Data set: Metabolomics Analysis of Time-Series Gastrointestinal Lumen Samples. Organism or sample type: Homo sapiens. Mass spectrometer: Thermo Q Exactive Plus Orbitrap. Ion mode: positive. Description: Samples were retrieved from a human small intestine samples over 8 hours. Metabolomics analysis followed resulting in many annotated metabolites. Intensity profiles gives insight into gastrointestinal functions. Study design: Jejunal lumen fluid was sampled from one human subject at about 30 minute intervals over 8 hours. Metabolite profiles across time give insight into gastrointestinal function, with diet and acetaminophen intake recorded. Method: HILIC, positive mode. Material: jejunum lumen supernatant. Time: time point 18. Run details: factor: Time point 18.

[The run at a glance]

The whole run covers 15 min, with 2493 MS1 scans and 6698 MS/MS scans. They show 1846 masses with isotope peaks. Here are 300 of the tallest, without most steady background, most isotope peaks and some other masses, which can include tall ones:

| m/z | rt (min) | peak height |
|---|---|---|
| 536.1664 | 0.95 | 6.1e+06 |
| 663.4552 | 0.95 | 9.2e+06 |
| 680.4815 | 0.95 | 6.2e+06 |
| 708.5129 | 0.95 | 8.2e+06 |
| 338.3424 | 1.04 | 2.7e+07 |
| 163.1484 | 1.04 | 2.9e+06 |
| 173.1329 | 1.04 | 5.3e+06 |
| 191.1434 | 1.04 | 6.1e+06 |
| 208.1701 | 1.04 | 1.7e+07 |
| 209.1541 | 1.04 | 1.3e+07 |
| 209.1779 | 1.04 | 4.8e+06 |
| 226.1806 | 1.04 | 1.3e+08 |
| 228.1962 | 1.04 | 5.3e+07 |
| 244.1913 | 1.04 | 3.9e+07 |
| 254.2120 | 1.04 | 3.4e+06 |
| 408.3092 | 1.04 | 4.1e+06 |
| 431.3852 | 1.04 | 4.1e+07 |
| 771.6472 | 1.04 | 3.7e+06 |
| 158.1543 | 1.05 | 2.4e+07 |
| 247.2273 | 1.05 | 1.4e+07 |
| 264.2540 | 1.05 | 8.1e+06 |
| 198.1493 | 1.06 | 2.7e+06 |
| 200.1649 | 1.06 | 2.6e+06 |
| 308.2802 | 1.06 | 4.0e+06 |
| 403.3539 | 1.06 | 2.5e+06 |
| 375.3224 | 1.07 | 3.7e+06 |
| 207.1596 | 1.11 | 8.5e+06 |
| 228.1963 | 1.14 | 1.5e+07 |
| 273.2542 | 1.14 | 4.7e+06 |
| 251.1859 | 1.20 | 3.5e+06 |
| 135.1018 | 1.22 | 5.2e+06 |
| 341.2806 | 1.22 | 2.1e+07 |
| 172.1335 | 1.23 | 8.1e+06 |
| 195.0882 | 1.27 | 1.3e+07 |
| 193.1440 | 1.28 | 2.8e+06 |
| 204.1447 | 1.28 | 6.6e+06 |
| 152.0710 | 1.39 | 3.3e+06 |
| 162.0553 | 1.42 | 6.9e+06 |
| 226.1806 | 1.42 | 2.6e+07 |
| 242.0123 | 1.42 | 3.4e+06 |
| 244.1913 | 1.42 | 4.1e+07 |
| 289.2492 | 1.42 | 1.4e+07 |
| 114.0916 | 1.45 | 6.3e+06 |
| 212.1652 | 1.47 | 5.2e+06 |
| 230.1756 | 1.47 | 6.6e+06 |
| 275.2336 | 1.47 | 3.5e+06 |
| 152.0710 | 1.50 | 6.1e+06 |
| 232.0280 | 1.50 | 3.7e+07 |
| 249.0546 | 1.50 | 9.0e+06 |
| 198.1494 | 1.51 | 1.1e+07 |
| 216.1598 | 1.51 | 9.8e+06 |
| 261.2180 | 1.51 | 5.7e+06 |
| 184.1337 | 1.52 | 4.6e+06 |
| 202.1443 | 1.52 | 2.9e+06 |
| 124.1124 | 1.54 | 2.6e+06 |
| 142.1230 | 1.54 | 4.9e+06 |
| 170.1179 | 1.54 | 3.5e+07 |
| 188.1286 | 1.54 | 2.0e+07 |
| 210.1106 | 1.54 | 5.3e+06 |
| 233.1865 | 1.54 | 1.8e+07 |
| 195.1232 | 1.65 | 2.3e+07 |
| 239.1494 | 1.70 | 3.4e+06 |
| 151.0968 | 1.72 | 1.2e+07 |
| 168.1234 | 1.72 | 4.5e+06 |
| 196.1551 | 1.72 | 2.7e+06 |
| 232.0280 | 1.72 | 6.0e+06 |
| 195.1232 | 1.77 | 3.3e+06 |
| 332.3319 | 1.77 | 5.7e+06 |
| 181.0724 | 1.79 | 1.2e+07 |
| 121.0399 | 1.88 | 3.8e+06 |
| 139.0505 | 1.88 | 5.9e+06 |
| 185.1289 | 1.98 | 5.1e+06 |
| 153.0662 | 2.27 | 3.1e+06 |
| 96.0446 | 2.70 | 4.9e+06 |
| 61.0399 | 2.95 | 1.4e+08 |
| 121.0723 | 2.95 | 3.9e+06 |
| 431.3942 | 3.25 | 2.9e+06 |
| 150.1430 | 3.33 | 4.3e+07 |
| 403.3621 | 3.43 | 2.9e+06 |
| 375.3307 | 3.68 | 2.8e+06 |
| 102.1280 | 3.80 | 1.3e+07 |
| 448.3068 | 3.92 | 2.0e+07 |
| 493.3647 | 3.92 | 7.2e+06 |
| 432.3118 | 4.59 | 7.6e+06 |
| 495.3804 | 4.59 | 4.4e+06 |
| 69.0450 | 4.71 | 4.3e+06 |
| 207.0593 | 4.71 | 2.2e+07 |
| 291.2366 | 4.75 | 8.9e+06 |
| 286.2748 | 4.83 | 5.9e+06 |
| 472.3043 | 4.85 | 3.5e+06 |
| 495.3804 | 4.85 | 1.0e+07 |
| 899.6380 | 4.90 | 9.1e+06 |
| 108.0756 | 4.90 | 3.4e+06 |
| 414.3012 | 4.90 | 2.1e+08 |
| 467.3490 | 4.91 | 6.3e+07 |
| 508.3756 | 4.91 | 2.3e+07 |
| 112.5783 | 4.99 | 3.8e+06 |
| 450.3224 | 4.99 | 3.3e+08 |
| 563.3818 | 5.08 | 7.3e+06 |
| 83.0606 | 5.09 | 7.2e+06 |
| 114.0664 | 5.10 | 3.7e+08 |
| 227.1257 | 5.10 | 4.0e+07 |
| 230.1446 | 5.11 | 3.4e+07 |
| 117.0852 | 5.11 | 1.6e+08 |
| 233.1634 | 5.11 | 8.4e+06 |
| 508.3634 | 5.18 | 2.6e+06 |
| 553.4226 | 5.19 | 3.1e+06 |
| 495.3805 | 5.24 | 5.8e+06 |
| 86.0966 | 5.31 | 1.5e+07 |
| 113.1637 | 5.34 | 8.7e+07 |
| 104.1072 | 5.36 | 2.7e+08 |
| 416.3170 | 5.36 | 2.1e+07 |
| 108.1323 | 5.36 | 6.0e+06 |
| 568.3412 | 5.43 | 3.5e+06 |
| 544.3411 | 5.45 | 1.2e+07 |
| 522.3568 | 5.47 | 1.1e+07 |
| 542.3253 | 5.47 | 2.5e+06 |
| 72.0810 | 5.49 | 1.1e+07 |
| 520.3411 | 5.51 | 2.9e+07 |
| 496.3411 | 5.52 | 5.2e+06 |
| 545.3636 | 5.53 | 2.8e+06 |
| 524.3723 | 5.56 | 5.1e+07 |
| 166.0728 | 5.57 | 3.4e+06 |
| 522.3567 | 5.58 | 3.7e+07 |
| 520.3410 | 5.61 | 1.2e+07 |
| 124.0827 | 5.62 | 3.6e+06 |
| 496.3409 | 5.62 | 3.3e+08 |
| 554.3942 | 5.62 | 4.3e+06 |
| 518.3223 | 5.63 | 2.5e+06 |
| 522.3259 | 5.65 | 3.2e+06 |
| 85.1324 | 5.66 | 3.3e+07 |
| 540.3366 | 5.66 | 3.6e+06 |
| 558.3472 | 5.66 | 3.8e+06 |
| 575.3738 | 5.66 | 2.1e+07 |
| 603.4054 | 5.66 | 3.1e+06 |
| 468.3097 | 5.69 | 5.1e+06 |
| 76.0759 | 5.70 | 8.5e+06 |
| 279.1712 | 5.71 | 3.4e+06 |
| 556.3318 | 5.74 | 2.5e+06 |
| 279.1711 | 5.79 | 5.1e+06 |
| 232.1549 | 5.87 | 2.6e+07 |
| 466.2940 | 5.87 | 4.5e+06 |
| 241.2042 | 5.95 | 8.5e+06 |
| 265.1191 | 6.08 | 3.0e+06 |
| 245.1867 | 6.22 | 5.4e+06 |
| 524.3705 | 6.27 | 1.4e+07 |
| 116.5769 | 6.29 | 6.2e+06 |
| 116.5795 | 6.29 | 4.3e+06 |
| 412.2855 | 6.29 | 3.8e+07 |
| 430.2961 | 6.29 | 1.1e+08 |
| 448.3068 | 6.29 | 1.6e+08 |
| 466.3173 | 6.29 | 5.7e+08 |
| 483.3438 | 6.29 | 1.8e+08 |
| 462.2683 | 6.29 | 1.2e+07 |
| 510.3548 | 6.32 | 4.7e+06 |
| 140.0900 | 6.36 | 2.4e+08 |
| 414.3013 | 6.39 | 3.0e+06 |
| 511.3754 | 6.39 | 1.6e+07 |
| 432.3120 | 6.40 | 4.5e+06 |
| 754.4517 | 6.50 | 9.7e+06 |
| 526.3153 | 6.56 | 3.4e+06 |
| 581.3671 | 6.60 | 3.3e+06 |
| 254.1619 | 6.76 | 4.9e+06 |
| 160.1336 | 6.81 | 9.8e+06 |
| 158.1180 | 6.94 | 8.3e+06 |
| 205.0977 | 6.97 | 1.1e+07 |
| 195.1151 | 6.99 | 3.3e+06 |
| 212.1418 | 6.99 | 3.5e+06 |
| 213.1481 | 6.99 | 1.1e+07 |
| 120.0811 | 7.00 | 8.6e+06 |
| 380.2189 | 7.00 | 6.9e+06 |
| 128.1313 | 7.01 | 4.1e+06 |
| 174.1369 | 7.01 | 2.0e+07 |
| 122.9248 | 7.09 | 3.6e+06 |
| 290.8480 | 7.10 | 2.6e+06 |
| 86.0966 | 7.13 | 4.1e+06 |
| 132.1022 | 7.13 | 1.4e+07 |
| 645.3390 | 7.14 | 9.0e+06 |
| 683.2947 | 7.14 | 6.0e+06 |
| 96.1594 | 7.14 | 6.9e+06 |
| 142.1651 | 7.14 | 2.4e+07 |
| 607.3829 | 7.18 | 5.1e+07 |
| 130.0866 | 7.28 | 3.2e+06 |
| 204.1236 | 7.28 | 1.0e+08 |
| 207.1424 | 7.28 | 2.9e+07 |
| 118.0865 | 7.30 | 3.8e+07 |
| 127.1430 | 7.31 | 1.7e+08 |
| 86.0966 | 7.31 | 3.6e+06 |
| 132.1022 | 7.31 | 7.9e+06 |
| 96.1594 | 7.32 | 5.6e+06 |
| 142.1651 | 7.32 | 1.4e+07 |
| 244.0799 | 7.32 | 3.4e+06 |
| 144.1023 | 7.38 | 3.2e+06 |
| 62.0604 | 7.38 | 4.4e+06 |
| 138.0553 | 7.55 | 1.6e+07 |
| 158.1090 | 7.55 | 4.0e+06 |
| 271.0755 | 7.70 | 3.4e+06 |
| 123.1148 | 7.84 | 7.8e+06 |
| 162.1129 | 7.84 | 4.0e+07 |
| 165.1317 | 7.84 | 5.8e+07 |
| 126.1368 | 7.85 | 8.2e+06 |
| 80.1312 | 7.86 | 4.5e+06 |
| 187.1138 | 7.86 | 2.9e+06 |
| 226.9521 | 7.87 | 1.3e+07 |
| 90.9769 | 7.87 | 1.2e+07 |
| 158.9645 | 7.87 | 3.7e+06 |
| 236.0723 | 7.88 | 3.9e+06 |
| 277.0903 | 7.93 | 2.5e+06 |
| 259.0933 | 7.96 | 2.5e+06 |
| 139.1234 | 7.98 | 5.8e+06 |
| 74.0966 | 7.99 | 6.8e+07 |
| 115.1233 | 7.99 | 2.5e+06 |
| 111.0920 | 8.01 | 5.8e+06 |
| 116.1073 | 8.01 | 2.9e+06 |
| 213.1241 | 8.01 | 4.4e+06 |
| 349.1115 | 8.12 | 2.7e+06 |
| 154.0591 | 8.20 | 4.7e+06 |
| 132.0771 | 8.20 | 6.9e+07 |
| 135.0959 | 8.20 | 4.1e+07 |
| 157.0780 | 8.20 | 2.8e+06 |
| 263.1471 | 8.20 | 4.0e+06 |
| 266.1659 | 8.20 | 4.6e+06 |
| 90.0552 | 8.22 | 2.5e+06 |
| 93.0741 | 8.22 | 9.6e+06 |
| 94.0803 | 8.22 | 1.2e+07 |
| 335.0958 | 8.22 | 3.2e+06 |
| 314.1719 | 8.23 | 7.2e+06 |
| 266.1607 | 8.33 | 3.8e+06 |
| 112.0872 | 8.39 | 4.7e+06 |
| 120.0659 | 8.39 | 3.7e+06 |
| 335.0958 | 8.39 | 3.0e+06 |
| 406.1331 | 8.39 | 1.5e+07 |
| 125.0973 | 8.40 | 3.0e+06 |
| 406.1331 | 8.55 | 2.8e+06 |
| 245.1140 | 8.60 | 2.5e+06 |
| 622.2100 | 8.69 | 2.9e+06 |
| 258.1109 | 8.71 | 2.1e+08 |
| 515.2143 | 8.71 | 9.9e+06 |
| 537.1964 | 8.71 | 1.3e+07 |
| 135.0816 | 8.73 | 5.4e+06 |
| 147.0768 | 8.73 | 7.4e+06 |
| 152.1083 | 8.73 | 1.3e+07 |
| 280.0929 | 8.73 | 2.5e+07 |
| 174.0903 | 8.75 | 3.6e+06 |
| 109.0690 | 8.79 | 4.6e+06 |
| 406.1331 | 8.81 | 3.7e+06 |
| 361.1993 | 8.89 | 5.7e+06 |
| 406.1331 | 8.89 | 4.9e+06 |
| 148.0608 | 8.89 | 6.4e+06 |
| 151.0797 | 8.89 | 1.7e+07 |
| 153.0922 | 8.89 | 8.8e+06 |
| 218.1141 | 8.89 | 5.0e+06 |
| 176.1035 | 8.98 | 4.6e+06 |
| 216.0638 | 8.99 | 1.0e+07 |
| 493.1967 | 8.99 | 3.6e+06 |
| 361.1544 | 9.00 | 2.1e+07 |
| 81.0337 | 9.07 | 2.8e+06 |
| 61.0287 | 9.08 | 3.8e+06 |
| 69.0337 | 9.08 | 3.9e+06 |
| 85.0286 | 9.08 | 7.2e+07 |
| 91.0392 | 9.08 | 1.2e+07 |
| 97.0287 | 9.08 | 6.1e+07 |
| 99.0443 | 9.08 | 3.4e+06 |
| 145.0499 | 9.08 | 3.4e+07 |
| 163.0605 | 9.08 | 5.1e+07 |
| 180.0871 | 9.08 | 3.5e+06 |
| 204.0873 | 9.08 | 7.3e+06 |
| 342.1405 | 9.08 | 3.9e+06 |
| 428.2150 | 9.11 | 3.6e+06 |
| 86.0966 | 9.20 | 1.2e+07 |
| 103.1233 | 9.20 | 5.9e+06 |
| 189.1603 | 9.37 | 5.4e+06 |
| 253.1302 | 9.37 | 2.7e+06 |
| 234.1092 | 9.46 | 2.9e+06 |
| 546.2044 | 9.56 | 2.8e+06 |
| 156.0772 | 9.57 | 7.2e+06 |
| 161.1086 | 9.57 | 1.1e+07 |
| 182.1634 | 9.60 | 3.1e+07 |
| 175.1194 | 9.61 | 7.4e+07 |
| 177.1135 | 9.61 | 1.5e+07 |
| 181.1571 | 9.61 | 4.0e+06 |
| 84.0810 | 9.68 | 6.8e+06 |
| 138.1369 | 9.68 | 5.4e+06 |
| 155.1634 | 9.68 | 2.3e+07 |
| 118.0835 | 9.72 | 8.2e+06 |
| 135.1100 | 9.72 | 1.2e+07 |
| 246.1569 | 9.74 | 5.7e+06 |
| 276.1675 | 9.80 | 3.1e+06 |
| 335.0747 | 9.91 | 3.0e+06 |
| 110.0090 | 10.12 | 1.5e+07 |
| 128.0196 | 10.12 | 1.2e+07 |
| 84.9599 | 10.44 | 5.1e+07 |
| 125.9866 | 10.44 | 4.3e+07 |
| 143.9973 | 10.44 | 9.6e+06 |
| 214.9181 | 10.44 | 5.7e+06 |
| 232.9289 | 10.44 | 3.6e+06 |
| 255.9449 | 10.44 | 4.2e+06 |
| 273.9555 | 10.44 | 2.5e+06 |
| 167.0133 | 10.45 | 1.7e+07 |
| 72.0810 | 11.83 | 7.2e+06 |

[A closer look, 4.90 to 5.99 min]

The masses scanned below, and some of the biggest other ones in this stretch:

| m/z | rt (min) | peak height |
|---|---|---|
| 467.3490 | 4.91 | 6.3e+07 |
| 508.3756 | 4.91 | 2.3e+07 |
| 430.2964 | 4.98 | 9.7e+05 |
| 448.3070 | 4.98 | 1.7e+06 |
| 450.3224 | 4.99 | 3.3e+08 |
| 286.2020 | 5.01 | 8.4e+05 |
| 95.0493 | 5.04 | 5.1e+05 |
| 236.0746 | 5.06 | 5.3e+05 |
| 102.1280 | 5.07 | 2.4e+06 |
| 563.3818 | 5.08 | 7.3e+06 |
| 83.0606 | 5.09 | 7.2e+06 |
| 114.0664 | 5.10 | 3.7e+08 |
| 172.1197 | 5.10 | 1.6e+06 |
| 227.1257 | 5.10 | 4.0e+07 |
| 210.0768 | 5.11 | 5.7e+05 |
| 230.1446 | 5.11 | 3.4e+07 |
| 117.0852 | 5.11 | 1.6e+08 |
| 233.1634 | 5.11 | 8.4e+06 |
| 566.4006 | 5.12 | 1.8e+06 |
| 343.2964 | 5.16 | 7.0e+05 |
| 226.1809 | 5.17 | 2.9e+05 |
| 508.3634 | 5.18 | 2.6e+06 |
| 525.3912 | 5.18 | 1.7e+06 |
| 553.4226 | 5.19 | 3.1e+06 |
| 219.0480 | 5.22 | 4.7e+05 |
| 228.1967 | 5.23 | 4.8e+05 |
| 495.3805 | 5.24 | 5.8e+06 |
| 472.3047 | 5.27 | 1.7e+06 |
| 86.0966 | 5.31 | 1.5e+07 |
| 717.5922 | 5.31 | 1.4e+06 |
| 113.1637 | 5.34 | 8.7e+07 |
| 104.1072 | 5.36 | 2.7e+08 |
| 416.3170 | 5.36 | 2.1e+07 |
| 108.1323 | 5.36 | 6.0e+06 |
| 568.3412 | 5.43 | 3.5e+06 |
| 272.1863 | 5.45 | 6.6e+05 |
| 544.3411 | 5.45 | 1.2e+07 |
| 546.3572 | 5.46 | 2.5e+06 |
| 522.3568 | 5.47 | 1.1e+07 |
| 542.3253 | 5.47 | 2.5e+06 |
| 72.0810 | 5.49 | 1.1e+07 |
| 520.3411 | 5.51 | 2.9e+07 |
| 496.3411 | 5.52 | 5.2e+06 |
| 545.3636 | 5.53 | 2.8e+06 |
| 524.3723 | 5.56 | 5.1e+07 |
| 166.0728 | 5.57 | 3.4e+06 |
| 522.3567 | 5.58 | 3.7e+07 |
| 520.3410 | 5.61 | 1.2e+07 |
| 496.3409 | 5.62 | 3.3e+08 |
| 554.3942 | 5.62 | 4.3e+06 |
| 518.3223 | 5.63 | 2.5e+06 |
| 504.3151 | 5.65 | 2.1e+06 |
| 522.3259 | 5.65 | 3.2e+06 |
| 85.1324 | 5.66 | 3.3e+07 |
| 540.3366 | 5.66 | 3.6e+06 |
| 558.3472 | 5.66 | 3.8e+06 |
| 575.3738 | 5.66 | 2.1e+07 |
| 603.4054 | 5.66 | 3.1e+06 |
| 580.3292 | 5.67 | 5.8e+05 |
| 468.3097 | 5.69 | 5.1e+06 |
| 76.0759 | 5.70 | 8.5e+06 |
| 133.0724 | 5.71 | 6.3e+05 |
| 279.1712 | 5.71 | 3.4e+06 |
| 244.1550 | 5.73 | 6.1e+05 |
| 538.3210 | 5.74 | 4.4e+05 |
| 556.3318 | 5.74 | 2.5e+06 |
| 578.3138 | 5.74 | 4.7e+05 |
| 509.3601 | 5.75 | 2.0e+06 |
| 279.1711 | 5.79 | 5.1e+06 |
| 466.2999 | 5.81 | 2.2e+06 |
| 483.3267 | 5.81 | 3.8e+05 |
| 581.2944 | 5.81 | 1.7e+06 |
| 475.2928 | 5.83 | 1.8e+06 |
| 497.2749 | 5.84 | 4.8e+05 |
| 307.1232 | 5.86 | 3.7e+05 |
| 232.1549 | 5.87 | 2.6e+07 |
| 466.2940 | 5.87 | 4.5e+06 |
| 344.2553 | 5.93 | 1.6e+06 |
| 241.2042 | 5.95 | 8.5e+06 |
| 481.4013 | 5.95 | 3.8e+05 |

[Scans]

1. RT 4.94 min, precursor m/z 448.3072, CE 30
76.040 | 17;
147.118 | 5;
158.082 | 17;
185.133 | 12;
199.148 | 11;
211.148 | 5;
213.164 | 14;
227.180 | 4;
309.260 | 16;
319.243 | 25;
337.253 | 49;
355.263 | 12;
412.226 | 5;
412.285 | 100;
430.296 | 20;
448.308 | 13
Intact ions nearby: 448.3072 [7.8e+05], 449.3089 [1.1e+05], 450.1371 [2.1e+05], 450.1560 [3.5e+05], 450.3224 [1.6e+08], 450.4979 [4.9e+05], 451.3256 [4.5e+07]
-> glycocholic acid, C26H43NO6, [M+H-H2O]+, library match (level 2). SMILES CC(CCC(=O)NCC(=O)O)C1CCC2C3C(O)CC4CC(O)CCC4(C)C3CC(O)C12C.
Fragment ions: 76.040 C2H6NO2+ | 147.118 C11H15+ | 158.082 C7H12NO3+ (*C(C)CCC(=O)NCC(=O)O) | 185.133 C14H17+ | 199.148 C15H19+ | 211.148 C16H19+ | 213.164 C16H21+ | 227.180 C17H23+ | 319.243 C24H31+ | 337.253 C24H33O+ | 412.285 C26H38NO3+ (loss of 2 H2O) | 430.296 C26H40NO4+ (loss of H2O) | 448.308 C26H42NO5+ (precursor)

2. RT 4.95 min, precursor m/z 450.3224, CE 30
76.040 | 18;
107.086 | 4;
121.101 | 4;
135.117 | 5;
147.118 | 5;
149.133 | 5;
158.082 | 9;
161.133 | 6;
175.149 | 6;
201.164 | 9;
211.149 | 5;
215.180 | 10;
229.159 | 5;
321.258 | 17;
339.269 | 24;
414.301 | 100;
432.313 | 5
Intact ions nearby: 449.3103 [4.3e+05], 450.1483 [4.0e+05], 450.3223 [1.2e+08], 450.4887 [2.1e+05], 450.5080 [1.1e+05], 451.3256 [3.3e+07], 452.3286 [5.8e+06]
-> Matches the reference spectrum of Glycoursodeoxycholic acid. Formula C26H43NO5, ion [M+H]+, structure CC(CCC(=O)NCC(=O)O)C1CCC2C3C(O)CC4CC(O)CCC4(C)C3CCC12C. Could also be glycodeoxycholic acid (CC(CCC(=O)NCC(=O)O)C1CCC2C3CCC4CC(O)CCC4(C)C3CC(O)C12C).
Fragment ions: 76.040 C2H6NO2+ | 107.086 C8H11+ | 121.101 C9H13+ | 135.117 C10H15+ | 147.118 C11H15+ | 149.133 C11H17+ | 158.082 C7H12NO3+ | 161.133 C12H17+ | 175.149 C13H19+ | 201.164 C15H21+ | 211.149 C16H19+ | 215.180 C16H23+ | 229.159 C16H21O+ | 321.258 C24H33+ | 339.269 C24H35O+ | 414.301 C26H40NO3+ (loss of 2 H2O)

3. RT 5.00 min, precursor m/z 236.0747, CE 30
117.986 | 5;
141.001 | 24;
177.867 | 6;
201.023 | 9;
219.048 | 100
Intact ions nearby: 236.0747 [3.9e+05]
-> Composition C12H14NO2S+; not identified further. Estimated probability 0.94.
Fragment ions: 141.001 C6H5O2S+ (loss of C6H9N) | 219.048 C12H11O2S+ (loss of NH3)

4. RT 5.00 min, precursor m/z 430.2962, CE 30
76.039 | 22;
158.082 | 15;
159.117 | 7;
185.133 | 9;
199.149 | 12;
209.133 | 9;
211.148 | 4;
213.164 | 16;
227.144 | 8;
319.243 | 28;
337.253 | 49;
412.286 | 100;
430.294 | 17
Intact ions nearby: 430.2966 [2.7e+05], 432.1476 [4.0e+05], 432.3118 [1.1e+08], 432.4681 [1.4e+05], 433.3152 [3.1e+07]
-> Comes out with scan 1, and the two masses fit one molecule, C26H43NO6, as [M+H-H2O]+ there and [M+H-2H2O]+ here. That would make the ion C26H40NO4+.
Fragment ions: 76.039 C2H6NO2+ | 158.082 C7H12NO3+ | 159.117 C12H15+ | 185.133 C14H17+ | 199.149 C15H19+ | 209.133 C16H17+ | 211.148 C16H19+ | 213.164 C16H21+ | 227.144 C16H19O+ | 319.243 C24H31+ | 337.253 C24H33O+ (loss of C2H7NO3) | 412.286 C26H38NO3+ (loss of H2O) | 430.294 C26H40NO4+ (precursor)

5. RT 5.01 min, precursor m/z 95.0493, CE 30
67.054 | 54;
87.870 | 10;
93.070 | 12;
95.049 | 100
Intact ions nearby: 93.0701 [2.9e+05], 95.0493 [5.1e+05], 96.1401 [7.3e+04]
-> Composition C6H7O+; not identified further. Estimated probability 0.94.
Fragment ions: 67.054 C5H7+ (loss of CO) | 95.049 C6H7O+ (precursor)

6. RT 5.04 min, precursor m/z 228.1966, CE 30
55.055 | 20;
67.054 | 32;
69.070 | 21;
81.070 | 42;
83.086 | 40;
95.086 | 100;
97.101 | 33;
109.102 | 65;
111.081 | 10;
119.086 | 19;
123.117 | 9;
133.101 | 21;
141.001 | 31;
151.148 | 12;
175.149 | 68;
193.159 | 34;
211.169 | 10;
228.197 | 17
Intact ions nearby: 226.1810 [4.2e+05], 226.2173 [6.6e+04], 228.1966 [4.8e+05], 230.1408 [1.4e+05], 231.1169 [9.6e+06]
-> Composition C13H26NO2+; not identified further. Estimated probability 1.00.
Fragment ions: 55.055 C4H7+ | 67.054 C5H7+ | 69.070 C5H9+ | 81.070 C6H9+ | 83.086 C6H11+ | 95.086 C7H11+ | 97.101 C7H13+ | 109.102 C8H13+ | 111.081 C7H11O+ | 119.086 C9H11+ | 123.117 C9H15+ | 133.101 C10H13+ | 151.148 C11H19+ (loss of C2H7NO2) | 175.149 C13H19+ (loss of 2 H2O + NH3) | 193.159 C13H21O+ (loss of H2O + NH3) | 211.169 C13H23O2+ (loss of NH3) | 228.197 C13H26NO2+ (precursor)

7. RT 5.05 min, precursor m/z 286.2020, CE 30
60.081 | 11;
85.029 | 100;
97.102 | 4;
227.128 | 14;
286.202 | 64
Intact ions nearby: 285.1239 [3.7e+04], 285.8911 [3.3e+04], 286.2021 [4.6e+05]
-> Composition C15H28NO4+; not identified further. Estimated probability 1.00. Class: Fatty Acyls.
Fragment ions: 60.081 C3H10N+ | 85.029 C4H5O2+ | 97.102 C7H13+ | 227.128 C12H19O4+ (loss of C3H9N) | 286.202 C15H28NO4+ (precursor)

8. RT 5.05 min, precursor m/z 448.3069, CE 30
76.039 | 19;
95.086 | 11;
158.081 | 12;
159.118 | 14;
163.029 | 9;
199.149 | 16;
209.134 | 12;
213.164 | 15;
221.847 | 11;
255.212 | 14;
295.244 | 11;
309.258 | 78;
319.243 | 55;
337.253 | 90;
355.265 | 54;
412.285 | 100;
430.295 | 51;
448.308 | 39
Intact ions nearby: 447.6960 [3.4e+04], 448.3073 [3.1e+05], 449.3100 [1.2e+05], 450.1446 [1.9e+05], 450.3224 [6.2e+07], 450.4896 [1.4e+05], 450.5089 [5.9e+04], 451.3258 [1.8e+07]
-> Composition C26H42NO5+; not identified further. Estimated probability 1.00.
Fragment ions: 76.039 C2H6NO2+ | 95.086 C7H11+ | 158.081 C7H12NO3+ | 159.118 C12H15+ | 199.149 C15H19+ | 213.164 C16H21+ | 255.212 C19H27+ | 309.258 C23H33+ | 319.243 C24H31+ | 337.253 C24H33O+ | 412.285 C26H38NO3+ (loss of 2 H2O) | 448.308 C26H42NO5+ (precursor)

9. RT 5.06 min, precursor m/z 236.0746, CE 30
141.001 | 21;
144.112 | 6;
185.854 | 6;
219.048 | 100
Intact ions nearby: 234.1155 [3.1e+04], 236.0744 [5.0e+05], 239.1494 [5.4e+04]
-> Composition C12H14NO2S+; not identified further. Estimated probability 1.00.
Fragment ions: 141.001 C6H5O2S+ (loss of C6H9N) | 219.048 C12H11O2S+ (loss of NH3)

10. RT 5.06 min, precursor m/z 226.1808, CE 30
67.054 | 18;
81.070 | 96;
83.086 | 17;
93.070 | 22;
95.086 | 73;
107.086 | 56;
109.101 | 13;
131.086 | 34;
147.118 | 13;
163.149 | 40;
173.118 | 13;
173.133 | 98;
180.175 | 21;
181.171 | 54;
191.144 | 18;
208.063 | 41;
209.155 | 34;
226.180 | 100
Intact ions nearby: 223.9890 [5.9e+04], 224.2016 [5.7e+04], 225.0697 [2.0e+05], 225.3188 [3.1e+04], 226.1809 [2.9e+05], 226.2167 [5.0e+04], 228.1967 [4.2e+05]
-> Composition C13H24NO2+; not identified further. Estimated probability 0.98.
Fragment ions: 67.054 C5H7+ | 81.070 C6H9+ | 83.086 C6H11+ | 93.070 C7H9+ | 95.086 C7H11+ | 107.086 C8H11+ | 109.101 C8H13+ | 131.086 C10H11+ | 147.118 C11H15+ | 163.149 C12H19+ (loss of CH5NO2) | 173.133 C13H17+ (loss of 2 H2O + NH3) | 180.175 C12H22N+ (loss of CH2O2) | 191.144 C13H19O+ (loss of H2O + NH3) | 209.155 C13H21O2+ (loss of NH3) | 226.180 C13H24NO2+ (precursor)

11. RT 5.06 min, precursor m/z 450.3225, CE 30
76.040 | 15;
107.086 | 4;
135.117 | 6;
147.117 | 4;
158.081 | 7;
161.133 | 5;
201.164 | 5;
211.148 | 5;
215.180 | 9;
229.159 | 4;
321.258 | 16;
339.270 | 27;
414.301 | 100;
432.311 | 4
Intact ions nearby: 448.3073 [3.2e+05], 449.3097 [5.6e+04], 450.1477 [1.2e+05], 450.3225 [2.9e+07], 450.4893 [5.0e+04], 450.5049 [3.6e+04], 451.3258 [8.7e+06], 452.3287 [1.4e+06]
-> Glycoursodeoxycholic acid, CC(CCC(=O)NCC(=O)O)C1CCC2C3C(O)CC4CC(O)CCC4(C)C3CCC12C or a close isomer (C26H43NO5, [M+H]+). Estimated probability 0.99.
Fragment ions: 76.040 C2H6NO2+ | 107.086 C8H11+ | 135.117 C10H15+ | 147.117 C11H15+ | 158.081 C7H12NO3+ | 161.133 C12H17+ | 201.164 C15H21+ | 211.148 C16H19+ | 215.180 C16H23+ | 229.159 C16H21O+ | 321.258 C24H33+ | 339.270 C24H35O+ | 414.301 C26H40NO3+ (loss of 2 H2O) | 432.311 C26H42NO4+ (loss of H2O)

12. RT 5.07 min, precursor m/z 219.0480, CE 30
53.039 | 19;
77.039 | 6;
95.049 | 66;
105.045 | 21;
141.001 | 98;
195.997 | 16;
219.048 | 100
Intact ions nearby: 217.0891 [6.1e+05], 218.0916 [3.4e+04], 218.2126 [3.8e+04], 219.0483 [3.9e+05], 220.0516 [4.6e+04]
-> Ion C12H11O2S+, likely [M+H]+ of C12H10O2S; structure open. Estimated probability 1.00.
Fragment ions: 53.039 C4H5+ | 77.039 C6H5+ | 95.049 C6H7O+ | 141.001 C6H5O2S+ (loss of C6H6) | 219.048 C12H11O2S+ (precursor)
Structure candidates for C12H10O2S [M+H]+, most likely first: Diphenylsulfone, O=S(=O)(c1ccccc1)c1ccccc1 (45%) | other (55%)

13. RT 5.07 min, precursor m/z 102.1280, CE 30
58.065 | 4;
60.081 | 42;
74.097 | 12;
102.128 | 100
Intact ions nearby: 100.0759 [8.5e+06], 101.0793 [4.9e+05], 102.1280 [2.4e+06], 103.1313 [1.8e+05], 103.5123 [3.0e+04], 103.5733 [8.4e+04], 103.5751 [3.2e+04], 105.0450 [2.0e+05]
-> Composition C6H16N+; not identified further. Estimated probability 1.00. Class: Organonitrogen compounds.
Fragment ions: 58.065 C3H8N+ (loss of C3H8) | 60.081 C3H10N+ (loss of C3H6) | 74.097 C4H12N+ (loss of C2H4) | 102.128 C6H16N+ (precursor)

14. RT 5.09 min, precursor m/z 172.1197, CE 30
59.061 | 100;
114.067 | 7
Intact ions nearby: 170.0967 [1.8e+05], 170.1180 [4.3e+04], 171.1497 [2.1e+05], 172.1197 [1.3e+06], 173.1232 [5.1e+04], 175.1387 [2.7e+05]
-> Composition C6H14N5O+; not identified further. Estimated probability 0.98.
Fragment ions: 59.061 C2H7N2+ | 114.067 C4H8N3O+ (loss of C2H6N2)

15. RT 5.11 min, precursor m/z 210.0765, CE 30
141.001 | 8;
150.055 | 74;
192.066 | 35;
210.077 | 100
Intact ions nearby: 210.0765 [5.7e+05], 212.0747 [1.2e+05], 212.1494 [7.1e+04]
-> Best ion formula, uncertain: C10H12NO4+. Estimated probability 0.64.
Fragment ions: 150.055 C8H8NO2+ (loss of C2H4O2) | 192.066 C10H10NO3+ (loss of H2O) | 210.077 C10H12NO4+ (precursor)

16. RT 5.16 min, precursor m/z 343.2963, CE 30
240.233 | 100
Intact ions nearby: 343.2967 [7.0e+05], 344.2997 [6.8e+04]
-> Composition C19H39N2O3+; not identified further. Estimated probability 1.00.
Fragment ions: 240.233 C15H30NO+

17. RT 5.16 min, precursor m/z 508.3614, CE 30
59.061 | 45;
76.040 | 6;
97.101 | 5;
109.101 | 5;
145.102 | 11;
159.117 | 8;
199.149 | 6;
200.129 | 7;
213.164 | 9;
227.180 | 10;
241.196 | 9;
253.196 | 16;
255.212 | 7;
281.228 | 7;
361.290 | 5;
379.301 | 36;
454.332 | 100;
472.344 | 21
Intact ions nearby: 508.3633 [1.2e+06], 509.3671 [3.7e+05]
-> Fragments with one fitting formula: 159.117 C12H15+, 145.102 C11H13+, 109.101 C8H13+, 76.040 C2H6NO2+, 59.061 C2H7N2+. Formula: undetermined. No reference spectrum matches.

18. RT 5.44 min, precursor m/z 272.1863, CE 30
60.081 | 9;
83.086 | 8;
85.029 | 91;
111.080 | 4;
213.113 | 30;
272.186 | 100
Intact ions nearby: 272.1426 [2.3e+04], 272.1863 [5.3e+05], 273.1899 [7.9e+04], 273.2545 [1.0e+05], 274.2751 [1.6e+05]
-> Level 3: CAR 7:1 | C14H25NO4 | [M+H]+.
Fragment ions: 60.081 C3H10N+ | 83.086 C6H11+ | 85.029 C4H5O2+ | 111.080 C7H11O+ | 213.113 C11H17O4+ (loss of C3H9N) | 272.186 C14H26NO4+ (precursor)

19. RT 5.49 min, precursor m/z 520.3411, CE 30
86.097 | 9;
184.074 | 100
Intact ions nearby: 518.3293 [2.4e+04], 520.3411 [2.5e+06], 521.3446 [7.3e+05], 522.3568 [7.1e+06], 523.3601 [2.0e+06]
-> Ion C26H51NO7P+, likely [M+H]+ of C26H50NO7P; structure open. Estimated probability 0.92.
Fragment ions: 86.097 C5H12N+ | 184.074 C5H15NO4P+

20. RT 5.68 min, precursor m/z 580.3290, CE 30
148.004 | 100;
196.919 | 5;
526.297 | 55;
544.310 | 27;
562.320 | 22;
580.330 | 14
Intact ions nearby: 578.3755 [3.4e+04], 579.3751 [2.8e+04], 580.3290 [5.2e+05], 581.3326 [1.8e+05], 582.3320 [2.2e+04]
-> Ion C29H51NNaO7S+, likely [M+Na]+ of C29H51NO7S; structure open. Estimated probability 0.95.
Fragment ions: 562.320 C29H49NNaO6S+ (loss of H2O) | 580.330 C29H51NNaO7S+ (precursor)

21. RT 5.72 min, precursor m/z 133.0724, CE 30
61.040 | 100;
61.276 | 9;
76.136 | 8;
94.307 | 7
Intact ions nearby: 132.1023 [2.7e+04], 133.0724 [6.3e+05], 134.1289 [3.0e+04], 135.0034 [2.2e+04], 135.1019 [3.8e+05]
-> Ion C3H9N4O2+, likely [M+H]+ of C3H8N4O2; structure open. A better scan would help confirm this. Estimated probability 0.73.
Structure candidates for C3H8N4O2 [M+H]+, most likely first: methylenediurea, NC(=O)NCNC(N)=O (30%) | CN(CCNN=O)N=O (in silico) (3%) | other (67%)

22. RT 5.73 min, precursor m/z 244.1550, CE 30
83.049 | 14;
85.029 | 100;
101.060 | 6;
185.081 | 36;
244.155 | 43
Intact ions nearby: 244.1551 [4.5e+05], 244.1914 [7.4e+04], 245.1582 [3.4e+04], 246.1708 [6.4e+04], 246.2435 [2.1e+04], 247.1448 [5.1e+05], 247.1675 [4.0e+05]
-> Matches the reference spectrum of CAR 5:1: C12H22NO4, ion [M]+. The chain is known only by its carbons and double bonds.
Fragment ions: 83.049 C5H7O+ | 85.029 C4H5O2+ | 101.060 C5H9O2+ | 185.081 C9H13O4+ (loss of C3H9N) | 244.155 C12H22NO4+ (precursor)

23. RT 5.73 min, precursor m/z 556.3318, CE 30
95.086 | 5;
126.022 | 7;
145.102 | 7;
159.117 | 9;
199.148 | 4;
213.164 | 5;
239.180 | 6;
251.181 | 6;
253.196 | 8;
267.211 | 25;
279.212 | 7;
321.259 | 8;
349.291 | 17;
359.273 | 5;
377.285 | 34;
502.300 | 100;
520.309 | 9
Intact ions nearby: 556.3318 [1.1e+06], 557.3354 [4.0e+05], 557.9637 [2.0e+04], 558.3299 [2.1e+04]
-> Ion C29H50NO7S+, likely [M+H]+ of C29H49NO7S; structure open. Estimated probability 0.85.
Fragment ions: 95.086 C7H11+ | 126.022 C2H8NO3S+ | 145.102 C11H13+ | 159.117 C12H15+ | 199.148 C15H19+ | 213.164 C16H21+ | 239.180 C18H23+ | 251.181 C19H23+ | 253.196 C19H25+ | 267.211 C20H27+ | 279.212 C21H27+ | 349.291 C26H37+ | 359.273 C27H35+ | 377.285 C27H37O+ | 502.300 C29H44NO4S+ (loss of 3 H2O) | 520.309 C29H46NO5S+ (loss of 2 H2O)

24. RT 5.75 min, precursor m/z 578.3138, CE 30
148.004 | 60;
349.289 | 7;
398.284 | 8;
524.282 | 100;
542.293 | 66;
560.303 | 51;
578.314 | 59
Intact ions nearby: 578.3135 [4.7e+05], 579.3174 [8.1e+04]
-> Elutes with scan 23, and the two masses fit one molecule, C29H49NO7S, as [M+H]+ there and [M+Na]+ here. So this ion is probably C29H49NNaO7S+.
Fragment ions: 560.303 C29H47NNaO6S+ (loss of H2O) | 578.314 C29H49NNaO7S+ (precursor)

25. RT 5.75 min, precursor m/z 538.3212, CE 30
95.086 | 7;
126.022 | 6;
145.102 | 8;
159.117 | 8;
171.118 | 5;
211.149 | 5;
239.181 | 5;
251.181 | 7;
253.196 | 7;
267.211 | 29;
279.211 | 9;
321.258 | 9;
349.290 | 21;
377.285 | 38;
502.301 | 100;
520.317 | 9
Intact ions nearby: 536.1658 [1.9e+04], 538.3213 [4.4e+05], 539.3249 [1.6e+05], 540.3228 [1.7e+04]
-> Comes out with scan 23, and the two masses fit one molecule, C29H49NO7S, as [M+H]+ there and [M+H-H2O]+ here. So this ion is probably C29H48NO6S+.
Fragment ions: 95.086 C7H11+ | 126.022 C2H8NO3S+ | 145.102 C11H13+ | 159.117 C12H15+ | 171.118 C13H15+ | 211.149 C16H19+ | 239.181 C18H23+ | 251.181 C19H23+ | 253.196 C19H25+ | 267.211 C20H27+ | 279.211 C21H27+ | 321.258 C24H33+ | 349.290 C26H37+ | 377.285 C27H37O+ | 502.301 C29H44NO4S+ (loss of 2 H2O)

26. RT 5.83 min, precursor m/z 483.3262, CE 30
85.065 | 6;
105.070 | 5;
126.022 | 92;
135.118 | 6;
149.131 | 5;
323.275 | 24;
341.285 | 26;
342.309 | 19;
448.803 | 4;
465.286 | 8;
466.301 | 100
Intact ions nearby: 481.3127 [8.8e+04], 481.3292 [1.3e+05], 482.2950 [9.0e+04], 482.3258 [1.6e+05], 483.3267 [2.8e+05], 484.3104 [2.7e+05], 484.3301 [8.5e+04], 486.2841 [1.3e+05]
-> Composition C26H47N2O4S+; not identified further. Estimated probability 0.96.
Fragment ions: 85.065 C5H9O+ | 105.070 C8H9+ | 126.022 C2H8NO3S+ | 135.118 C10H15+ | 323.275 C24H35+ | 341.285 C24H37O+ | 466.301 C26H44NO4S+ (loss of NH3)

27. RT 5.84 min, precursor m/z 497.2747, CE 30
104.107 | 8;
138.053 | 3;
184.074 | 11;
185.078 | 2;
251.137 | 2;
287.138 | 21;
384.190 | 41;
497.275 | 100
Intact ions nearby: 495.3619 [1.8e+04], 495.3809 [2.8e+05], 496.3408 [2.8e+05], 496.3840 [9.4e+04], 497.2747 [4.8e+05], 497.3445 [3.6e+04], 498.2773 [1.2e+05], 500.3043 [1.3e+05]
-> Ion C25H38N4NaO5+, likely [M+Na]+ of C25H38N4O5; structure open. Estimated probability 0.98.
Fragment ions: 104.107 C5H14NO+ | 138.053 C5H9NNaO2+ | 251.137 C11H20N2NaO3+ | 287.138 C14H20N2NaO3+ | 384.190 C19H27N3NaO4+ | 497.275 C25H38N4NaO5+ (precursor)
Structure candidates for C25H38N4O5 [M+Na]+, most likely first: CC(C)CC(NC(=O)C1CCCN1C(=O)C(Cc1ccccc1)NC(=O)C(N)C(C)C)C(=O)O (in silico) (9%) | CCC(C)C(NC(=O)C1CCCN1C(=O)C(Cc1ccccc1)NC(=O)C(N)C(C)C)C(=O)O (in silico) (6%) | other (85%)

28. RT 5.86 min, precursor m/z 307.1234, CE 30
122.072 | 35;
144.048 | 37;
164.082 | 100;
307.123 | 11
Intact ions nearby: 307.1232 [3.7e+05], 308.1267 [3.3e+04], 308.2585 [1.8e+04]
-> Ion C14H19N4O2S+, likely [M]+ of C14H19N4O2S; structure open. Estimated probability 0.99.
Fragment ions: 122.072 C6H8N3+ | 144.048 C6H10NOS+ | 164.082 C8H10N3O+ | 307.123 C14H19N4O2S+ (precursor)
Structure candidates for C14H19N4O2S [M]+, most likely first: CC(=O)Nc1nc(C)ncc1C[n+]1csc(CCO)c1C (in silico) (20%) | CC(=O)OCCc1sc[n+](Cc2cnc(C)nc2N)c1C (9%) | CC(=O)Nc1ccc(C[n+]2csc(CCO)c2C)c(N)n1 (3%) | other (68%)

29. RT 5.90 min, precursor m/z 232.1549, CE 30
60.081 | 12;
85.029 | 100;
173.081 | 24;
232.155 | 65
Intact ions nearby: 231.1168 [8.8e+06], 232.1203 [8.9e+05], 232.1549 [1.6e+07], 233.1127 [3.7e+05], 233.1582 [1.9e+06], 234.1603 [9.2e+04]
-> Composition C11H22NO4+; not identified further. Estimated probability 1.00.
Fragment ions: 60.081 C3H10N+ | 85.029 C4H5O2+ | 173.081 C8H13O4+ (loss of C3H9N) | 232.155 C11H22NO4+ (precursor)

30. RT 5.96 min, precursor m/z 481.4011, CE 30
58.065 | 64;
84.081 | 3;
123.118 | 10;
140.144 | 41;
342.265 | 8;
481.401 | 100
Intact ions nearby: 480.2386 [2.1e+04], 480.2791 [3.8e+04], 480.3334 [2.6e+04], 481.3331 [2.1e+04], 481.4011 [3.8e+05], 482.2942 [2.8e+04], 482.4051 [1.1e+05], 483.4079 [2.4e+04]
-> Putatively Bis(2,2,6,6-tetramethyl-4-piperidyl)sebacate (C28H52N2O4, [M+H]+): CC1(C)CC(OC(=O)CCCCCCCCC(=O)OC2CC(C)(C)NC(C)(C)C2)CC(C)(C)N1.
Fragment ions: 58.065 C3H8N+ | 84.081 C5H10N+ tetrahydropyridinium (piperidine type) | 123.118 C9H15+ | 140.144 C9H18N+ (*C1CC(C)(C)NC(C)(C)C1) | 342.265 C19H36NO4+ (*OC(=O)CCCCCCCCC(=O)OC1CC(C)(C)NC(C)(C)C1) | 481.401 C28H53N2O4+ (precursor)

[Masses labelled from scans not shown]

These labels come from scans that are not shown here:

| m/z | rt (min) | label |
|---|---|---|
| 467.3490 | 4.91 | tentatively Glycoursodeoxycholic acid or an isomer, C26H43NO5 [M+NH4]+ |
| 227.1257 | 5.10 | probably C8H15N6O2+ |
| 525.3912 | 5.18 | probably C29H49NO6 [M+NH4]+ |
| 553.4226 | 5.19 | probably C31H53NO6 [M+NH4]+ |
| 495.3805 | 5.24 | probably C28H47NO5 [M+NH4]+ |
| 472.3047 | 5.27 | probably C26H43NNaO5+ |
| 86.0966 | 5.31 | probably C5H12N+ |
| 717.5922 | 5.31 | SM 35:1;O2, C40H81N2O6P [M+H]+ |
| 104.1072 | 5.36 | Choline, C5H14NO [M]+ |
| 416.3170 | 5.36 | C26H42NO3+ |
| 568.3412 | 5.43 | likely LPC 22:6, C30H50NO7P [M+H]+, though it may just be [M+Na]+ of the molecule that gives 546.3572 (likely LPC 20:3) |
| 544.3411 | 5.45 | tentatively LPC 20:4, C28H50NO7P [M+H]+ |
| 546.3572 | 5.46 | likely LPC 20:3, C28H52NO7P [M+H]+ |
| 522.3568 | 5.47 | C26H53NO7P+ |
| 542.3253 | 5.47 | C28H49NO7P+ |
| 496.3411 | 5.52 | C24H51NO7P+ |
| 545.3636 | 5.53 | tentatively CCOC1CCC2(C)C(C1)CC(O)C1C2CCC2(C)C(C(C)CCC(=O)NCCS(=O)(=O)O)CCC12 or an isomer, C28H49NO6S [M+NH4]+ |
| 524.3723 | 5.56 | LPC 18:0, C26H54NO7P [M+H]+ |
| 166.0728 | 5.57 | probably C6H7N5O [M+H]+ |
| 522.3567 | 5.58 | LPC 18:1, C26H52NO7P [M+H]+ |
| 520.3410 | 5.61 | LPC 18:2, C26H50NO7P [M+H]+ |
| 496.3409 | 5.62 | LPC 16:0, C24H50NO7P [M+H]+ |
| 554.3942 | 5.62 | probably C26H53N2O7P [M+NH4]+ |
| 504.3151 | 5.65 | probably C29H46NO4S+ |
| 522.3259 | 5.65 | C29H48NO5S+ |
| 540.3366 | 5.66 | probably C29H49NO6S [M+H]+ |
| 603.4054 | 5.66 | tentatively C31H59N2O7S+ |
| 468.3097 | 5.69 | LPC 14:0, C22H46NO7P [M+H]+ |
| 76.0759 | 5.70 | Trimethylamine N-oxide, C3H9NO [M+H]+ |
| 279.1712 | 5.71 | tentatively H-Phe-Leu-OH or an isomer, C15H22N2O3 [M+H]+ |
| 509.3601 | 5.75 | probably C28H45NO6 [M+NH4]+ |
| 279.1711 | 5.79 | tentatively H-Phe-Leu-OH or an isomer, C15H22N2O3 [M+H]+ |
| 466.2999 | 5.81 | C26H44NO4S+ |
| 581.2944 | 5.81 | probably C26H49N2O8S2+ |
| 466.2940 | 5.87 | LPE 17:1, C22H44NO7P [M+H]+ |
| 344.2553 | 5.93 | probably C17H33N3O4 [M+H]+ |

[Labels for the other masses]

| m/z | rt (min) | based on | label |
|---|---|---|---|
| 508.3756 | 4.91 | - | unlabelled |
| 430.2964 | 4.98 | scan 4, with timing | probably [M+H-2H2O]+ of the molecule that gives 448.3070 (putatively glycocholic acid) |
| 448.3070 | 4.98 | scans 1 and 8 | putatively glycocholic acid, C26H43NO6 [M+H-H2O]+ |
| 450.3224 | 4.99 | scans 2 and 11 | putatively Glycoursodeoxycholic acid or an isomer, C26H43NO5 [M+H]+ |
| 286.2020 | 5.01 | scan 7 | C15H28NO4+ |
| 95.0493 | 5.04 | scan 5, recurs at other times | C6H7O+ (perhaps background, or a peak's tail) |
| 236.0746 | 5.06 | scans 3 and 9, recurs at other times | C12H14NO2S+ (perhaps background, or a peak's tail) |
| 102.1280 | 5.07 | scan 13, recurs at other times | C6H16N+ (perhaps background, or a peak's tail) |
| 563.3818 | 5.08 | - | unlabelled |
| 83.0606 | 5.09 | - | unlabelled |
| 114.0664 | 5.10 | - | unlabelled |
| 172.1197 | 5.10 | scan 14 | C6H14N5O+ |
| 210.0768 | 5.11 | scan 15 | tentatively C10H12NO4+ |
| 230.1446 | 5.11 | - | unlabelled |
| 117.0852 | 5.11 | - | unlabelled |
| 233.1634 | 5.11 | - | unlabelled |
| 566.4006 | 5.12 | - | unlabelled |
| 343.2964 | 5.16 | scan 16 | C19H39N2O3+ |
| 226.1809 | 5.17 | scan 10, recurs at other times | C13H24NO2+ (perhaps background, or a peak's tail) |
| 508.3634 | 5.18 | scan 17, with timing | probably [M+H]+ of the molecule that gives 525.3912 (C29H49NO6) |
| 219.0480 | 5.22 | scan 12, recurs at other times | probably C12H10O2S [M+H]+ (perhaps background, or a peak's tail) |
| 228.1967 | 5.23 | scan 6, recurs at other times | C13H26NO2+ (perhaps background, or a peak's tail) |
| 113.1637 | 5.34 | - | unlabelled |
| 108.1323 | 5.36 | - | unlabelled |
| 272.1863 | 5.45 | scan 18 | CAR 7:1, C14H25NO4 [M+H]+ |
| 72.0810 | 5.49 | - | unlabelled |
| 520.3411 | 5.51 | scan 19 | probably C26H50NO7P [M+H]+ |
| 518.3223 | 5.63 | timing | probably [M+Na]+ of the molecule that gives 496.3409 (LPC 16:0) |
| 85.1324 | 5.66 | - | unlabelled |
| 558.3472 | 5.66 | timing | probably [M+H]+ of the molecule that gives 580.3292 (C29H51NO7S) |
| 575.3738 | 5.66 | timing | probably [M+NH4]+ of the molecule that gives 580.3292 (C29H51NO7S) |
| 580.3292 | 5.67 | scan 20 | probably C29H51NO7S [M+Na]+ |
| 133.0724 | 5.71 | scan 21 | probably C3H8N4O2 [M+H]+ |
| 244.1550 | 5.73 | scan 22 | putatively CAR 5:1, C12H22NO4 [M]+ |
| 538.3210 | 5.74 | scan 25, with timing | probably [M+H-H2O]+ of the molecule that gives 556.3318 (C29H49NO7S) |
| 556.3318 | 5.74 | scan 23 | probably C29H49NO7S [M+H]+ |
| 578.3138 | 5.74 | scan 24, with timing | probably [M+Na]+ of the molecule that gives 556.3318 (C29H49NO7S) |
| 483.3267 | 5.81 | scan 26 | C26H47N2O4S+ |
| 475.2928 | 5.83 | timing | probably [M+H]+ of the molecule that gives 497.2749 (C25H38N4O5) |
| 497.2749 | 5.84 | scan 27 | probably C25H38N4O5 [M+Na]+ |
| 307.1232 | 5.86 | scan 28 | probably C14H19N4O2S [M]+ |
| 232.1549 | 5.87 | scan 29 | C11H22NO4+ |
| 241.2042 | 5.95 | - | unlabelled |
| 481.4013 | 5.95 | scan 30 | putatively Bis(2,2,6,6-tetramethyl-4-piperidyl)sebacate, C28H52N2O4 [M+H]+, usually a lab contaminant |

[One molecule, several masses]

- At 4.98 min, 2 masses probably come from one molecule, putatively glycocholic acid (C26H43NO6): 448.3070 [M+H-H2O]+ and 430.2964 [M+H-2H2O]+.
- At 5.18 min, 2 masses probably come from one molecule, C29H49NO6: 525.3912 [M+NH4]+ and 508.3634 [M+H]+.
- At 5.62 min, 2 masses probably come from one molecule, LPC 16:0 (C24H50NO7P): 496.3409 [M+H]+ and 518.3223 [M+Na]+.
- At 5.67 min, 3 masses probably come from one molecule, C29H51NO7S: 580.3292 [M+Na]+, 558.3472 [M+H]+ and 575.3738 [M+NH4]+.
- At 5.74 min, 3 masses probably come from one molecule, C29H49NO7S: 556.3318 [M+H]+, 578.3138 [M+Na]+ and 538.3210 [M+H-H2O]+.
- At 5.84 min, 2 masses probably come from one molecule, C25H38N4O5: 497.2749 [M+Na]+ and 475.2928 [M+H]+.